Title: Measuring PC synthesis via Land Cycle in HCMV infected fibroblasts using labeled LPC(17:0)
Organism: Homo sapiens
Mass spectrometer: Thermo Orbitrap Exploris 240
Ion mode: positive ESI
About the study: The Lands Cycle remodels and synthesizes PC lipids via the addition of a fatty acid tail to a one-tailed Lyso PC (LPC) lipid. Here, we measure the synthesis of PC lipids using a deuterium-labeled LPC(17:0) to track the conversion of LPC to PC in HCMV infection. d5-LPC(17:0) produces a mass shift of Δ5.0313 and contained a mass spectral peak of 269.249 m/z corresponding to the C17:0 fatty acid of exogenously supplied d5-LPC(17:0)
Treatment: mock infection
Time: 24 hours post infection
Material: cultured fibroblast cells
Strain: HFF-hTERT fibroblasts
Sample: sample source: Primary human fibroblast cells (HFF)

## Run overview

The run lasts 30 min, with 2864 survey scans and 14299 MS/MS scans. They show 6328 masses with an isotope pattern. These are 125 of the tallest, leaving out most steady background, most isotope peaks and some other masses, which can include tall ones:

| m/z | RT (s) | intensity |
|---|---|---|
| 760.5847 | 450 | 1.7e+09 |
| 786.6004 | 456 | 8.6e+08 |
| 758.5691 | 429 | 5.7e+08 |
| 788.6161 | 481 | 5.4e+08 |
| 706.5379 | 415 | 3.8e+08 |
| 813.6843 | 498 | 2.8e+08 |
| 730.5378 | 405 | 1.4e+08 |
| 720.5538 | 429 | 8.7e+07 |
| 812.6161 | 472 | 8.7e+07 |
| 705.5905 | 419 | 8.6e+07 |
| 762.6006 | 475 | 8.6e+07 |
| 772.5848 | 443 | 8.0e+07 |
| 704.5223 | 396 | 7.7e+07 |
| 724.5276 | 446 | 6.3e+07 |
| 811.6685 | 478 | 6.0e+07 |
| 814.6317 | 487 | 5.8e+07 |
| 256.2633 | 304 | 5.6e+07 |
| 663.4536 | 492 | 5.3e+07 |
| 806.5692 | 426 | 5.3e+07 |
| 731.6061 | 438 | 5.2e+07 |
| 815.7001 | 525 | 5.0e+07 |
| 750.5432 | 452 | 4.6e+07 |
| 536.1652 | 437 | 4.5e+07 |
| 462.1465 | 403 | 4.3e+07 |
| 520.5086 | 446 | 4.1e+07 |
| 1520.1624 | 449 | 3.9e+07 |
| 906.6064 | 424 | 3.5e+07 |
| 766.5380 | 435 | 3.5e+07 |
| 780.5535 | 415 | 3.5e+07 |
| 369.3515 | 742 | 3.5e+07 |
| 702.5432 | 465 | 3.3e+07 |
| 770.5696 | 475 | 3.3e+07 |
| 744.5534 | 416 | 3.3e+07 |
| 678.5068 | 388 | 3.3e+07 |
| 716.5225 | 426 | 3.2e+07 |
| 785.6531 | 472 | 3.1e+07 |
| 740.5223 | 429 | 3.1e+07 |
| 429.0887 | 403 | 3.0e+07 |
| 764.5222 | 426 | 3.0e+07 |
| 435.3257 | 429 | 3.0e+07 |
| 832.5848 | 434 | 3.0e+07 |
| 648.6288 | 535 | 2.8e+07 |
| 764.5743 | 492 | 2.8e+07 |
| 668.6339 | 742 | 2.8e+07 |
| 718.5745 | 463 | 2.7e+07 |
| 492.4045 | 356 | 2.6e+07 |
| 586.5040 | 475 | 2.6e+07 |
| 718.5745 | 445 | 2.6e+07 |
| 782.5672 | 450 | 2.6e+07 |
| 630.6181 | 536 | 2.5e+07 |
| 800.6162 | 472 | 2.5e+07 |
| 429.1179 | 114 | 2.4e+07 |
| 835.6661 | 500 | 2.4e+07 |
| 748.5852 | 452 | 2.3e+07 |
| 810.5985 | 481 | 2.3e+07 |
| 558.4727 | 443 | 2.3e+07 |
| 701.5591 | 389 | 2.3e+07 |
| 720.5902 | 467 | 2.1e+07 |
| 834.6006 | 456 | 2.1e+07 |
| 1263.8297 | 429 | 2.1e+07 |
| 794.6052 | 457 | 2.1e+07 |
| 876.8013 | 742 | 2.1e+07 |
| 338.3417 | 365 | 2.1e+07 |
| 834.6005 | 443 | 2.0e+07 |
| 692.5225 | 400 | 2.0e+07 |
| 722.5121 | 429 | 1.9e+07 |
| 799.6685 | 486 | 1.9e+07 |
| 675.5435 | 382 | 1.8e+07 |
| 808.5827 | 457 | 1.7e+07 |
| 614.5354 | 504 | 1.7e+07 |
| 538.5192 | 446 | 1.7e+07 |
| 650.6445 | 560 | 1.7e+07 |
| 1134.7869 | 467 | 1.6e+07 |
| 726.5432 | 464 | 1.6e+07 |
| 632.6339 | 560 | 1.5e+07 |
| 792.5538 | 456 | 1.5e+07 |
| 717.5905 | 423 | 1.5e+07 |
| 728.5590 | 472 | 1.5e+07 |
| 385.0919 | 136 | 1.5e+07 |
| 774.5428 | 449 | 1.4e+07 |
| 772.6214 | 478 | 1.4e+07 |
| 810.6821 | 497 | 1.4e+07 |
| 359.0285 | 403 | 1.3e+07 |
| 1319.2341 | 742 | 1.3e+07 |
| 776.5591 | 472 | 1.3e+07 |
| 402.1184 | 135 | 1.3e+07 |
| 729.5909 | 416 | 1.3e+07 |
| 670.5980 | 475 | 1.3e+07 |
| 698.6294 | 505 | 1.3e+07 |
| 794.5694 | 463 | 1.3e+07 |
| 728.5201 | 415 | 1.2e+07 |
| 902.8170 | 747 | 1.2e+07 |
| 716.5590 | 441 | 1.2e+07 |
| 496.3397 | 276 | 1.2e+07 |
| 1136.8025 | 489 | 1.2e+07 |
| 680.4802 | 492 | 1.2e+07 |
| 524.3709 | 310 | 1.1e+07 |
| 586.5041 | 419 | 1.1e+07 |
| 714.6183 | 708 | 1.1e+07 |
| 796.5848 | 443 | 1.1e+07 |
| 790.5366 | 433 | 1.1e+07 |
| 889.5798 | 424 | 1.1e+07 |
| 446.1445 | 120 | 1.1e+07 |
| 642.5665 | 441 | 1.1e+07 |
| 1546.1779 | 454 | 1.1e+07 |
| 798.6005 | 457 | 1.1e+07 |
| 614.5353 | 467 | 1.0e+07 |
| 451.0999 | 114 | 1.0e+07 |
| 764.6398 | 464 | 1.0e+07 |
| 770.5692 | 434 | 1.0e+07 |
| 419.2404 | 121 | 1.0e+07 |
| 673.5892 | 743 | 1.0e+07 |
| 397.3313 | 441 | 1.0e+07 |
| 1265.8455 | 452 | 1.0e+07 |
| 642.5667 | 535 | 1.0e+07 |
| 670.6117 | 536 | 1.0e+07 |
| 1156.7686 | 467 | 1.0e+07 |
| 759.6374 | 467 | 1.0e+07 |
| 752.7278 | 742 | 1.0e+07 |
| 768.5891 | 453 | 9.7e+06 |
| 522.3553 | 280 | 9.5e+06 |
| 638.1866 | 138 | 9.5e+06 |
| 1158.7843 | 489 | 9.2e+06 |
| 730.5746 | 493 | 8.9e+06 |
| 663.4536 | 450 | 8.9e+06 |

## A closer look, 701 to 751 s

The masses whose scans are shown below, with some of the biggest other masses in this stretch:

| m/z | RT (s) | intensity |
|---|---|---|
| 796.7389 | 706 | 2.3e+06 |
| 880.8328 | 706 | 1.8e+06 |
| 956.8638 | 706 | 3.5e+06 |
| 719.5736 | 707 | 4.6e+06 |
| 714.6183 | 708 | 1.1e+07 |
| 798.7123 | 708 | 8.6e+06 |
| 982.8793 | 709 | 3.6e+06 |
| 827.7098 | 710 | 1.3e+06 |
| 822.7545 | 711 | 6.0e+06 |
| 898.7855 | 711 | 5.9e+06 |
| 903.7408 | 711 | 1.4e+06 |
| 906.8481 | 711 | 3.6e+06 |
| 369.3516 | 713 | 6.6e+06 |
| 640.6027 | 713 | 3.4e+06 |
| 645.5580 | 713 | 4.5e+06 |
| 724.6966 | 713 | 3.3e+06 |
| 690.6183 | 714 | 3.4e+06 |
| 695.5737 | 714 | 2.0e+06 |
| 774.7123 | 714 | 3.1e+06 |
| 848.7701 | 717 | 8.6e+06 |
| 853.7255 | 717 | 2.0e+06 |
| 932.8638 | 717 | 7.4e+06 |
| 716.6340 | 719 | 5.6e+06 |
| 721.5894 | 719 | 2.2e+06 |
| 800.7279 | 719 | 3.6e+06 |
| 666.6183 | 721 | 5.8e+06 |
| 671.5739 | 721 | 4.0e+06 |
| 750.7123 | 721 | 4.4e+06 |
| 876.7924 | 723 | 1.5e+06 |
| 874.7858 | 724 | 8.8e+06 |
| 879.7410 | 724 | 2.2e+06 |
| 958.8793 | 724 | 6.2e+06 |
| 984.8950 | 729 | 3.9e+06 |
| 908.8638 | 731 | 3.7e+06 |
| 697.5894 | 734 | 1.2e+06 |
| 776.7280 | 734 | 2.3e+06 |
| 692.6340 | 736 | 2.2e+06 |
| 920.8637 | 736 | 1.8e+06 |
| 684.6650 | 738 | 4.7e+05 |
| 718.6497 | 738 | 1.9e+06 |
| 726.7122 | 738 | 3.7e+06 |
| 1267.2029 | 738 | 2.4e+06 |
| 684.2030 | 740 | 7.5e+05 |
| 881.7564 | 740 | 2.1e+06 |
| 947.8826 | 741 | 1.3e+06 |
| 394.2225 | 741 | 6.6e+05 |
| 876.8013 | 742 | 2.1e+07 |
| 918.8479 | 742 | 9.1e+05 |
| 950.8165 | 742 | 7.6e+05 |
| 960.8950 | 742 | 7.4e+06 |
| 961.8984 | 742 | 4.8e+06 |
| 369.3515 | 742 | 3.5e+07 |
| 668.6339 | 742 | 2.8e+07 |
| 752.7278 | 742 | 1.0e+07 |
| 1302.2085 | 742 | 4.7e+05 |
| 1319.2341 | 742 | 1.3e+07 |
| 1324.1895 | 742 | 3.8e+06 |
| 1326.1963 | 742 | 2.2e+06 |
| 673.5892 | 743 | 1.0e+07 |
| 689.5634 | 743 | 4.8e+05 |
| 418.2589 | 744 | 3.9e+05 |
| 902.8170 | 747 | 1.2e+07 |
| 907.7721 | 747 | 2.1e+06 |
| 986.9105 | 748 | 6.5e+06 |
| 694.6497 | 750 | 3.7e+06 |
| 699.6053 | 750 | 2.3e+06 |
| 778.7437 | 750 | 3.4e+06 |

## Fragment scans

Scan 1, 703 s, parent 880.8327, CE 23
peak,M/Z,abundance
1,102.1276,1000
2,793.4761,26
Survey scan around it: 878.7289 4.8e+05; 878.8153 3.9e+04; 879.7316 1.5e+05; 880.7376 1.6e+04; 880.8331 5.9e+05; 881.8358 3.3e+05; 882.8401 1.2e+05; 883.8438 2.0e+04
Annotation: Ion formula C55H110NO6+; adduct and structure open.

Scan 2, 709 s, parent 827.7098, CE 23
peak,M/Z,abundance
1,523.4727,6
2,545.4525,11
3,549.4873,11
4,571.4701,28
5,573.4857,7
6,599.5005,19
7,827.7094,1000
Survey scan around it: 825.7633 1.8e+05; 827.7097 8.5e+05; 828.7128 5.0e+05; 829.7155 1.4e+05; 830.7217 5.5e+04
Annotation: Likely formula C51H96O6 ([M+Na]+, ion C51H96NaO6+). Class: Glycerolipids.
Peak assignments:
- 827.7094 = C51H96NaO6+ precursor
- 599.5005 = C37H68NaO4+
- 573.4857 = C35H66NaO4+
- 571.4701 = C35H64NaO4+
- 549.4873 = C35H65O4+
- 545.4525 = C33H62NaO4+
- 523.4727 = C33H63O4+

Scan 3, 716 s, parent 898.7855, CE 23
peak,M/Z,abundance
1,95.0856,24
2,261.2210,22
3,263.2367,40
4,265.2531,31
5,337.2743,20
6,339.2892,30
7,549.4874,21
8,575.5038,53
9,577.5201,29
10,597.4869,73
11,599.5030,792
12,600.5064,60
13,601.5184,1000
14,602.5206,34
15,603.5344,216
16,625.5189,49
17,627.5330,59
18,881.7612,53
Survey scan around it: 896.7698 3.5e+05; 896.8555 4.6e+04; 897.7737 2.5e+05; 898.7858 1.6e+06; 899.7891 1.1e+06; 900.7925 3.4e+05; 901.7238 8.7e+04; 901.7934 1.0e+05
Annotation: triacylglycerol; TG 54:5; C57H100O6; [M+NH4]+.
Peak assignments:
- 881.7612 = C57H101O6+
- 627.5330 = C41H71O4+
- 625.5189 = C41H69O4+
- 603.5344 = C39H71O4+
- 601.5184 = C39H69O4+
- 599.5030 = C39H67O4+
- 597.4869 = C39H65O4+
- 575.5038 = C37H67O4+
- 263.2367 = C18H31O+

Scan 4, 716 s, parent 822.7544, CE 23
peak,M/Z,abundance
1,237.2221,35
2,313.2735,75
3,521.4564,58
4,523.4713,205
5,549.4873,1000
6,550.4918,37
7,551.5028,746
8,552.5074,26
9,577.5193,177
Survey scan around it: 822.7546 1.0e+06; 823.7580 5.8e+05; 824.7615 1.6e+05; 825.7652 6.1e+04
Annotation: Elutes with scan 2, and together they fit one molecule, C51H96O6, as [M+Na]+ there and [M+NH4]+ here. triacylglycerol; TG 48:1; C51H96O6; [M+NH4]+.
Peak assignments:
- 577.5193 = C37H69O4+
- 551.5028 = C35H67O4+
- 549.4873 = C35H65O4+
- 523.4713 = C33H63O4+
- 521.4564 = C33H61O4+
- 313.2735 = C19H37O3+

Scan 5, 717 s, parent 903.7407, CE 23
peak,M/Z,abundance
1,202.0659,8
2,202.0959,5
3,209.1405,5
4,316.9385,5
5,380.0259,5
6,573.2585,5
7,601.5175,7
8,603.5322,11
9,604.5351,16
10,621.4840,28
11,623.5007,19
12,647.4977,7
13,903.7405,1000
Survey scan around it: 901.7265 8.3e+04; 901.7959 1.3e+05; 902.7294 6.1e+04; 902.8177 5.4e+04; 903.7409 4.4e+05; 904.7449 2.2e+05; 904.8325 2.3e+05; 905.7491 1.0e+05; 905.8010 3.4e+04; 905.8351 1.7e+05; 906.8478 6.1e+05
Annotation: Elutes with scan 3, and the two masses fit one molecule, C57H100O6, as [M+NH4]+ there and [M+Na]+ here. That would make the ion C57H100NaO6+.
Peak assignments:
- 903.7405 = C57H100NaO6+ precursor
- 623.5007 = C39H68NaO4+
- 621.4840 = C39H66NaO4+
- 603.5322 = C37H72NaO4+
- 202.0959 = C11H15NaO2+•

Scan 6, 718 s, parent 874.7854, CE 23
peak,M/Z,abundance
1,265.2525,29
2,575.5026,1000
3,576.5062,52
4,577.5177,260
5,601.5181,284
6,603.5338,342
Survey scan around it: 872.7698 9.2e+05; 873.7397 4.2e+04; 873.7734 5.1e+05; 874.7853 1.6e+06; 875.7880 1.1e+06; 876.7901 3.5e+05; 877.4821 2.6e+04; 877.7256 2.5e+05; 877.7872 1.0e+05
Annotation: Lipid: TG 52:3 (C55H100O6, [M+NH4]+). Only the total of carbons and double bonds is known.
Peak assignments:
- 603.5338 = C39H71O4+
- 601.5181 = C39H69O4+
- 577.5177 = C37H69O4+
- 575.5026 = C37H67O4+

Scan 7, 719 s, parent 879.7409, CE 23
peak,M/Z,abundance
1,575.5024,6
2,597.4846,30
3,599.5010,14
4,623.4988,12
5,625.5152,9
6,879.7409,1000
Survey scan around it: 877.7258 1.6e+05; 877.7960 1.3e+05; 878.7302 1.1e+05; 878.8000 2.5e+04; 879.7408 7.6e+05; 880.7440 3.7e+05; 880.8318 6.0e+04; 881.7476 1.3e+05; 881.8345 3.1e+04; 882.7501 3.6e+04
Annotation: Comes out with scan 6, and the two masses fit one molecule, C55H100O6, as [M+NH4]+ there and [M+Na]+ here. The ion is then C55H100NaO6+.
Peak assignments:
- 879.7409 = C55H100NaO6+ precursor
- 625.5152 = C39H70NaO4+
- 623.4988 = C39H68NaO4+
- 599.5010 = C37H68NaO4+
- 597.4846 = C37H66NaO4+
- 575.5024 = C37H67O4+

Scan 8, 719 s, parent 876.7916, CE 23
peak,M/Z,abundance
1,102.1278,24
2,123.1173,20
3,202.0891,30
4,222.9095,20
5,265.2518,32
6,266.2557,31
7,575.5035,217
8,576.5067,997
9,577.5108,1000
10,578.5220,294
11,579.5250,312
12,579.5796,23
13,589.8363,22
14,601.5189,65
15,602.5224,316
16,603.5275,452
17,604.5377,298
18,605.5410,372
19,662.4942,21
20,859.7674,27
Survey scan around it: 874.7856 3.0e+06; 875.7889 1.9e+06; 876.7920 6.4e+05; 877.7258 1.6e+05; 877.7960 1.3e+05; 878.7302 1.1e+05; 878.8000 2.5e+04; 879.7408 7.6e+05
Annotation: Best ion formula, uncertain: C55H104NO6+. The selected precursor is its M+2 isotope peak.

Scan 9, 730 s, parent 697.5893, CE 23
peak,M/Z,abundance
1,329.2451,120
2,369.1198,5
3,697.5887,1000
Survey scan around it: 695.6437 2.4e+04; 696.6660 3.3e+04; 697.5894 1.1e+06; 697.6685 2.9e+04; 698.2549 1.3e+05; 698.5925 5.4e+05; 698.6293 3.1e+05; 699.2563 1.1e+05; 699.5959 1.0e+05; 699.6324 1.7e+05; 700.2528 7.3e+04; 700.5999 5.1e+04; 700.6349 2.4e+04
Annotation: A weak lead: CE 20:3, C47H78O2, [M+Na]+. This ion alone may not settle the call.
Peak assignments:
- 697.5887 = C47H78NaO2+ precursor
- 329.2451 = C20H34NaO2+

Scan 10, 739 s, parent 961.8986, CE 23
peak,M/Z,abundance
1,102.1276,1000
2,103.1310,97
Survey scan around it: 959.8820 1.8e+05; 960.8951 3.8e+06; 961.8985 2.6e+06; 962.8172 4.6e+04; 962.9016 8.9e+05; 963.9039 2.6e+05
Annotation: Best ion formula, uncertain: C61H118NO6+. The selected precursor is its M+1 isotope peak.

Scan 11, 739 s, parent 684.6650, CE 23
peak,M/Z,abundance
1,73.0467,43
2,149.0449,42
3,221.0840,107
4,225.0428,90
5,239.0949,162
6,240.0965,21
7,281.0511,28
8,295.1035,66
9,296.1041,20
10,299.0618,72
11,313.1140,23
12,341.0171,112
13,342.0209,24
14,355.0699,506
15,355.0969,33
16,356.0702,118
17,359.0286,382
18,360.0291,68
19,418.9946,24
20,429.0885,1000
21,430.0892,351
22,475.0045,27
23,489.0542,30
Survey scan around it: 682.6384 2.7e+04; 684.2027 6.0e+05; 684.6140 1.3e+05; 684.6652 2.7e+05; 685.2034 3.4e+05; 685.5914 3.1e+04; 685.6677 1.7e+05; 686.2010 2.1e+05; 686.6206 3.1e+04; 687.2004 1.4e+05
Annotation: Reads as siloxane background ion. The spectrum may be mixed.

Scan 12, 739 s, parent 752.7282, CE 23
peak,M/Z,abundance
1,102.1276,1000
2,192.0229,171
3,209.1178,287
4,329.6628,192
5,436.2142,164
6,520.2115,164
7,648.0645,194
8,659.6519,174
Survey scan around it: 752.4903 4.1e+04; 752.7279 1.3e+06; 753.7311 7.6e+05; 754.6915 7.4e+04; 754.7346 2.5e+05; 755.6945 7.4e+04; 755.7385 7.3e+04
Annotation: Best ion formula, uncertain: C51H94NO2+. This scan alone may not settle the call.

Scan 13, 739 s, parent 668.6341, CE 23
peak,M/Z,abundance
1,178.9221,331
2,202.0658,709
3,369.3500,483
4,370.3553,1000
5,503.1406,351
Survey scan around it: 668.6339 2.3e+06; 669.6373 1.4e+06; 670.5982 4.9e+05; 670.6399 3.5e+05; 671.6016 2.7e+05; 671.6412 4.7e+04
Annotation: Best ion formula, uncertain: C45H82NO2+. Some main peaks are unassigned, so the spectrum may be mixed.

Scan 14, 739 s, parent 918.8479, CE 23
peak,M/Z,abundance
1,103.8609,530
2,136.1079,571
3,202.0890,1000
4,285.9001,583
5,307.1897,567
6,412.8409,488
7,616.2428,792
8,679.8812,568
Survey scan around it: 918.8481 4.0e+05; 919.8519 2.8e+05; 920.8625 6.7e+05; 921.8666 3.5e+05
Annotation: Best ion formula, uncertain: C58H112NO6+. Some main peaks are unassigned, so the spectrum may be mixed.

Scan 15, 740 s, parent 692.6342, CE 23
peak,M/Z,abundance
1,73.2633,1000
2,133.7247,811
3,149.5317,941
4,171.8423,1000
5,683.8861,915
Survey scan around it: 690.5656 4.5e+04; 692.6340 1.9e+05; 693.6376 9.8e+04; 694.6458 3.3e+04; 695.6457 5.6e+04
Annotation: Elutes with scan 9, and the two masses fit one molecule, C47H78O2, as [M+Na]+ there and [M+NH4]+ here. So this ion is probably C47H82NO2+.

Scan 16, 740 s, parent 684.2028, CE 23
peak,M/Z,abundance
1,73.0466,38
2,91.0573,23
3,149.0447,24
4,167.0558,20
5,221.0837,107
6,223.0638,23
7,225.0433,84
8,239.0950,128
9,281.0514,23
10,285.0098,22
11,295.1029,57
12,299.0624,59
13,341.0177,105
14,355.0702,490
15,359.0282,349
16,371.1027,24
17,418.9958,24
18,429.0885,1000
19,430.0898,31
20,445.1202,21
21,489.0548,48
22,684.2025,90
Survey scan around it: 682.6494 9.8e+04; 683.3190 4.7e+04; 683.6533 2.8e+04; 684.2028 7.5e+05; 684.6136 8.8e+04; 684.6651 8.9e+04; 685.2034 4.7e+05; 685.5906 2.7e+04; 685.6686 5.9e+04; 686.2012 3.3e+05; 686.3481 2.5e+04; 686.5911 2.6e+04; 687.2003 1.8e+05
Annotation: Reads as siloxane background ion.

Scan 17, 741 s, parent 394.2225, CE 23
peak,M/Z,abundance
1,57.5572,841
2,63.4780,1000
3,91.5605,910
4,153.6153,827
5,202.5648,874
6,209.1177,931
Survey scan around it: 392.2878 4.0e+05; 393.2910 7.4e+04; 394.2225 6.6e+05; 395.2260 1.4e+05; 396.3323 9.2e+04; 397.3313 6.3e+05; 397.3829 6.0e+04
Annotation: Best ion formula, uncertain: C21H32NO6+. This ion alone may not settle the call.

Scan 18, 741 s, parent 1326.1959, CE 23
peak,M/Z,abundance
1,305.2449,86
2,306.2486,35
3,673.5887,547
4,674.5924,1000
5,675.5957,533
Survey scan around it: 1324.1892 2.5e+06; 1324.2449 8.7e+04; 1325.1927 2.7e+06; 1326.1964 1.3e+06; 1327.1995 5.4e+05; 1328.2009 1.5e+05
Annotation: Best ion formula, uncertain: C90H156NaO4+. The selected precursor is its M+2 isotope peak.

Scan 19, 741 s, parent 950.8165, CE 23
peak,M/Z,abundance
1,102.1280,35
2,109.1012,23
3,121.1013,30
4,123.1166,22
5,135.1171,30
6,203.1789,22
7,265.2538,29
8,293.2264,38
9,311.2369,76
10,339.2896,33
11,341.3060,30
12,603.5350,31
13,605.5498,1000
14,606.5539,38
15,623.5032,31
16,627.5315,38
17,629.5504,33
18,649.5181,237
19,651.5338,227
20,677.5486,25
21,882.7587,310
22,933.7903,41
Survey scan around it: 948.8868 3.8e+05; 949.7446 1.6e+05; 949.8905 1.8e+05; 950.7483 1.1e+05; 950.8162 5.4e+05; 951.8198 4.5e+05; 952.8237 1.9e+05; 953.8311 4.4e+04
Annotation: [M+NH4]+ of TG 58:7, C61H104O6 (rule-based lipid annotation).
Peak assignments:
- 933.7903 = C61H105O6+
- 651.5338 = C43H71O4+
- 649.5181 = C43H69O4+
- 605.5498 = C39H73O4+
- 311.2369 = C22H31O+

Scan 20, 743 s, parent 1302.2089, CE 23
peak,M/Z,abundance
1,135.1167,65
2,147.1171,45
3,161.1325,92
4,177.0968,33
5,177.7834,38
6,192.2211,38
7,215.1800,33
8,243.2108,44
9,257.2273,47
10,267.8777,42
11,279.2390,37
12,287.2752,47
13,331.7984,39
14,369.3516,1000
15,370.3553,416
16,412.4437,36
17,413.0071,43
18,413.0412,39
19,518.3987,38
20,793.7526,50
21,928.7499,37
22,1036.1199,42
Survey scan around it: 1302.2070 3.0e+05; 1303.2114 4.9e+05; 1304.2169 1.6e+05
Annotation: Appears at about the same time as scan 13, and the two masses fit one molecule, C45H78O2, as [M+NH4]+ there and [2M+H]+ here. Likely the lipid CE 18:1 (C45H78O2, [2M+H]+). This ion alone may not settle the call.
Peak assignments:
- 369.3516 = C27H45+
- 243.2108 = C18H27+
- 161.1325 = C12H17+
- 147.1171 = C11H15+
- 135.1167 = C10H15+

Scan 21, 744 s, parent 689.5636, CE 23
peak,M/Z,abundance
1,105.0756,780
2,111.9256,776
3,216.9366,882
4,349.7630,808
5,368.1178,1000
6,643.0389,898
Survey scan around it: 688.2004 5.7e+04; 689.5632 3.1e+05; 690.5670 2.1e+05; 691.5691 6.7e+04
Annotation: Elutes with scan 13, and the two masses fit one molecule, C45H78O2, as [M+NH4]+ there and [M+K]+ here. So this ion is probably C45H78KO2+.

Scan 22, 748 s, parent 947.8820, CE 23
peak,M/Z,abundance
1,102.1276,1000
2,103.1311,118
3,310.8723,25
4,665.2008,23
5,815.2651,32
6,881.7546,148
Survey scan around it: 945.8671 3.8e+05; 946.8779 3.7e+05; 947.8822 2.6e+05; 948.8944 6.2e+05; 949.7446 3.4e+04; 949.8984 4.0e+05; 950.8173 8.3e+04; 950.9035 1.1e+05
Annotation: Best ion formula, uncertain: C60H116NO6+. The selected precursor is its M+1 isotope peak.

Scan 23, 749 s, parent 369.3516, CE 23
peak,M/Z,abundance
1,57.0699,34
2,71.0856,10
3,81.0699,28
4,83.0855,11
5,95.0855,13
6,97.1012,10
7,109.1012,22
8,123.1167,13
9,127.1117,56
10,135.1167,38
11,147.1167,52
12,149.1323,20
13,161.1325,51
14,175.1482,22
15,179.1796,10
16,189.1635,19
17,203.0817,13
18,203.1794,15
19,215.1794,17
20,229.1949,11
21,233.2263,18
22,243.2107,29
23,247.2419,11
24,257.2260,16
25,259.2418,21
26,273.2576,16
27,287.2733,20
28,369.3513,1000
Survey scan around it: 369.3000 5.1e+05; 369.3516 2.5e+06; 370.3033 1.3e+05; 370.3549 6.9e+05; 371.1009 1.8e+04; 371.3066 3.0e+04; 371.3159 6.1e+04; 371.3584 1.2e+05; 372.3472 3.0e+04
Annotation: Ion formula C27H45+; adduct and structure open. May be an in-source fragment.
Peak assignments:
- 369.3513 = C27H45+ precursor
- 287.2733 = C21H35+
- 273.2576 = C20H33+
- 259.2418 = C19H31+
- 257.2260 = C19H29+
- 247.2419 = C18H31+
- 243.2107 = C18H27+
- 233.2263 = C17H29+
- 229.1949 = C17H25+
- 215.1794 = C16H23+
- 203.1794 = C15H23+
- 189.1635 = C14H21+
- 179.1796 = C13H23+
- 175.1482 = C13H19+
- 161.1325 = C12H17+
- 149.1323 = C11H17+
- 147.1167 = C11H15+
- 135.1167 = C10H15+
- 123.1167 = C9H15+
- 109.1012 = C8H13+
- 97.1012 = C7H13+
- 95.0855 = C7H11+
- 83.0855 = C6H11+
- 81.0699 = C6H9+
- 71.0856 = C5H11+
- 57.0699 = C4H9+

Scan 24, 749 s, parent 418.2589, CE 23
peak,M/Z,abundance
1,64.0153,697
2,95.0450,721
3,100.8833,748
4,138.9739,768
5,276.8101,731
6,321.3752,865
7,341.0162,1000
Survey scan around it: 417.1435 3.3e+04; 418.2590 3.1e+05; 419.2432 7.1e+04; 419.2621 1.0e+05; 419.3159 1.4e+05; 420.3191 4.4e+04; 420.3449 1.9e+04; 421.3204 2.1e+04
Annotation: Best ion formula, uncertain: C24H36NO5+. This ion alone may not settle the call. Some main peaks are unassigned, so the spectrum may be mixed.

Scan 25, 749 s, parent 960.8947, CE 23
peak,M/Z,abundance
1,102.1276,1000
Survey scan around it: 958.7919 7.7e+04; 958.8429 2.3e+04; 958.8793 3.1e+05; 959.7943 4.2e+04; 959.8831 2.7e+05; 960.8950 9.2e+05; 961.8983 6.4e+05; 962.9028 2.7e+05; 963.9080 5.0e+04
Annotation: Best ion formula, uncertain: C61H118NO6+.

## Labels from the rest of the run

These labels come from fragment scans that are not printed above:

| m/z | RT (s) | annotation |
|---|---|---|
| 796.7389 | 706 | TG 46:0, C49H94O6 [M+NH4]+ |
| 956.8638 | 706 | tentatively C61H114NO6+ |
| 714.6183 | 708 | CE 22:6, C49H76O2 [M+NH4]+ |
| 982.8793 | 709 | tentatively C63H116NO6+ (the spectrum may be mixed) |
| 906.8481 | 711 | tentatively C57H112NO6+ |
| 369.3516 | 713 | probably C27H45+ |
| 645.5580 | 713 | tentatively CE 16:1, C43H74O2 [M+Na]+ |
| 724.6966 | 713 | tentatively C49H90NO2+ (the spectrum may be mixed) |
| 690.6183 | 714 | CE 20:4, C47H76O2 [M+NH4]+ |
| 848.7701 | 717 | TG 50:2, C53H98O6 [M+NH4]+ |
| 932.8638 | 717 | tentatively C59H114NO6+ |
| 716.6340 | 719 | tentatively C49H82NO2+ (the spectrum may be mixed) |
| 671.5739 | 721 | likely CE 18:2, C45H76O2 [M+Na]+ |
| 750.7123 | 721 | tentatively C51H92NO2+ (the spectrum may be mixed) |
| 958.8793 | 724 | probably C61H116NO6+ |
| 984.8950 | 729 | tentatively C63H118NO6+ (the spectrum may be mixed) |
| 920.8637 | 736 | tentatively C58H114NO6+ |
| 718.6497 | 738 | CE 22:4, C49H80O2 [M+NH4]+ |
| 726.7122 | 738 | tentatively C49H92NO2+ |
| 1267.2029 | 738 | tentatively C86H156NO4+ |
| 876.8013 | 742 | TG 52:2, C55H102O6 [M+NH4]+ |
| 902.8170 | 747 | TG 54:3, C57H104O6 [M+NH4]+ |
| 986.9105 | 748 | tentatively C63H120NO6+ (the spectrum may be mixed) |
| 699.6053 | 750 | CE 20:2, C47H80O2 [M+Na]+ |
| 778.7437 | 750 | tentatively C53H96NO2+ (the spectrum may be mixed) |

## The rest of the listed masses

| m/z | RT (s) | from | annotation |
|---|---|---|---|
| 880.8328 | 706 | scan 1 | C55H110NO6+ |
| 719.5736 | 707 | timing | probably [M+Na]+ of the molecule that gives 714.6183 (CE 22:6) |
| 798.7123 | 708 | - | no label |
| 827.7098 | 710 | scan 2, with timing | probably [M+Na]+ of the molecule that gives 822.7545 (TG 48:1) |
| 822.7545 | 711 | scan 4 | TG 48:1, C51H96O6 [M+NH4]+ |
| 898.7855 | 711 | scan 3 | TG 54:5, C57H100O6 [M+NH4]+ |
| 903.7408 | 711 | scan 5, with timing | probably [M+Na]+ of the molecule that gives 898.7855 (TG 54:5) |
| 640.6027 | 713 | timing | probably [M+NH4]+ of the molecule that gives 645.5580 (tentatively CE 16:1) |
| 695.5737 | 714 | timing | probably [M+Na]+ of the molecule that gives 690.6183 (CE 20:4) |
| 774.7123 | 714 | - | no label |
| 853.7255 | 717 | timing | probably [M+Na]+ of the molecule that gives 848.7701 (TG 50:2) |
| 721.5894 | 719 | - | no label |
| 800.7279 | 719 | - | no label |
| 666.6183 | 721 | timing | probably [M+NH4]+ of the molecule that gives 671.5739 (likely CE 18:2) |
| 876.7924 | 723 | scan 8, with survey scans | probably an isotope peak of 874.7858 |
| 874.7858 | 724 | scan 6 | TG 52:3, C55H100O6 [M+NH4]+ |
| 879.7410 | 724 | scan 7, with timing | probably [M+Na]+ of the molecule that gives 874.7858 (TG 52:3) |
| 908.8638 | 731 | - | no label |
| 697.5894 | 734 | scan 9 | tentatively CE 20:3, C47H78O2 [M+Na]+ |
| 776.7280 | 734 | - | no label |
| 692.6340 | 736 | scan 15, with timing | probably [M+NH4]+ of the molecule that gives 697.5894 (tentatively CE 20:3) |
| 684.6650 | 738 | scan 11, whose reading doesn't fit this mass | no label |
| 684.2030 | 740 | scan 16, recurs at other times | probably a siloxane background ion (perhaps background, or a peak's tail) |
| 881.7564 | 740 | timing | probably [M+Na]+ of the molecule that gives 876.8013 (TG 52:2) |
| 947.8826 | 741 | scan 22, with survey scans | probably an isotope peak of 946.8793 |
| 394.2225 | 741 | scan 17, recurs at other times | tentatively C21H32NO6+ (perhaps background, or a peak's tail) |
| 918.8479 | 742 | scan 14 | tentatively C58H112NO6+ (the spectrum may be mixed) |
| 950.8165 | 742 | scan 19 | TG 58:7, C61H104O6 [M+NH4]+ |
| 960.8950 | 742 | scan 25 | tentatively C61H118NO6+ |
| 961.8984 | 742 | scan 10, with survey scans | probably an isotope peak of 960.8950 |
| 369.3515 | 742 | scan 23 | C27H45+ |
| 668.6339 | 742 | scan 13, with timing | probably [M+NH4]+ of the molecule that gives 1302.2085 (likely CE 18:1) |
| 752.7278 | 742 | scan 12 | tentatively C51H94NO2+ |
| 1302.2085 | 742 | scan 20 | likely CE 18:1, C45H78O2 [2M+H]+ |
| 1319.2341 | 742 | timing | probably [2M+NH4]+ of the molecule that gives 1302.2085 (likely CE 18:1) |
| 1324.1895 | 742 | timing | probably [2M+Na]+ of the molecule that gives 1302.2085 (likely CE 18:1) |
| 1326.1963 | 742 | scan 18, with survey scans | probably an isotope peak of 1324.1895 |
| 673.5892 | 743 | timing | probably [M+Na]+ of the molecule that gives 689.5634 (tentatively C45H78O2) |
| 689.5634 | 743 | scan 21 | tentatively C45H78KO2+ (the spectrum may be mixed), which with 673.5892 fits [M+K]+ of C45H78O2 |
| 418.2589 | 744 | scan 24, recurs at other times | tentatively C24H36NO5+ (the spectrum may be mixed) (perhaps background, or a peak's tail) |
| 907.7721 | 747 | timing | probably [M+Na]+ of the molecule that gives 902.8170 (TG 54:3) |
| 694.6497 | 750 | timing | probably [M+NH4]+ of the molecule that gives 699.6053 (CE 20:2) |

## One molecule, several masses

- At 708 s, 2 masses probably come from one molecule, CE 22:6 (C49H76O2): 714.6183 [M+NH4]+ and 719.5736 [M+Na]+.
- At 711 s, 2 masses probably come from one molecule, TG 48:1 (C51H96O6): 822.7545 [M+NH4]+ and 827.7098 [M+Na]+.
- At 711 s, 2 masses probably come from one molecule, TG 54:5 (C57H100O6): 898.7855 [M+NH4]+ and 903.7408 [M+Na]+.
- At 713 s, 2 masses probably come from one molecule, tentatively CE 16:1 (C43H74O2): 645.5580 [M+Na]+ and 640.6027 [M+NH4]+.
- At 714 s, 2 masses probably come from one molecule, CE 20:4 (C47H76O2): 690.6183 [M+NH4]+ and 695.5737 [M+Na]+.
- At 717 s, 2 masses probably come from one molecule, TG 50:2 (C53H98O6): 848.7701 [M+NH4]+ and 853.7255 [M+Na]+.
- At 721 s, 2 masses probably come from one molecule, likely CE 18:2 (C45H76O2): 671.5739 [M+Na]+ and 666.6183 [M+NH4]+.
- At 724 s, 2 masses probably come from one molecule, TG 52:3 (C55H100O6): 874.7858 [M+NH4]+ and 879.7410 [M+Na]+.
- At 734 s, 2 masses probably come from one molecule, tentatively CE 20:3 (C47H78O2): 697.5894 [M+Na]+ and 692.6340 [M+NH4]+.
- At 742 s, 2 masses probably come from one molecule, TG 52:2 (C55H102O6): 876.8013 [M+NH4]+ and 881.7564 [M+Na]+.
- At 742 s, 4 masses probably come from one molecule, likely CE 18:1 (C45H78O2): 1302.2085 [2M+H]+, 668.6339 [M+NH4]+, 1324.1895 [2M+Na]+ and 1319.2341 [2M+NH4]+.
- At 743 s, 2 masses probably come from one molecule, C45H78O2: 689.5634 [M+K]+ and 673.5892 [M+Na]+.
- At 747 s, 2 masses probably come from one molecule, TG 54:3 (C57H104O6): 902.8170 [M+NH4]+ and 907.7721 [M+Na]+.
- At 750 s, 2 masses probably come from one molecule, CE 20:2 (C47H80O2): 699.6053 [M+Na]+ and 694.6497 [M+NH4]+.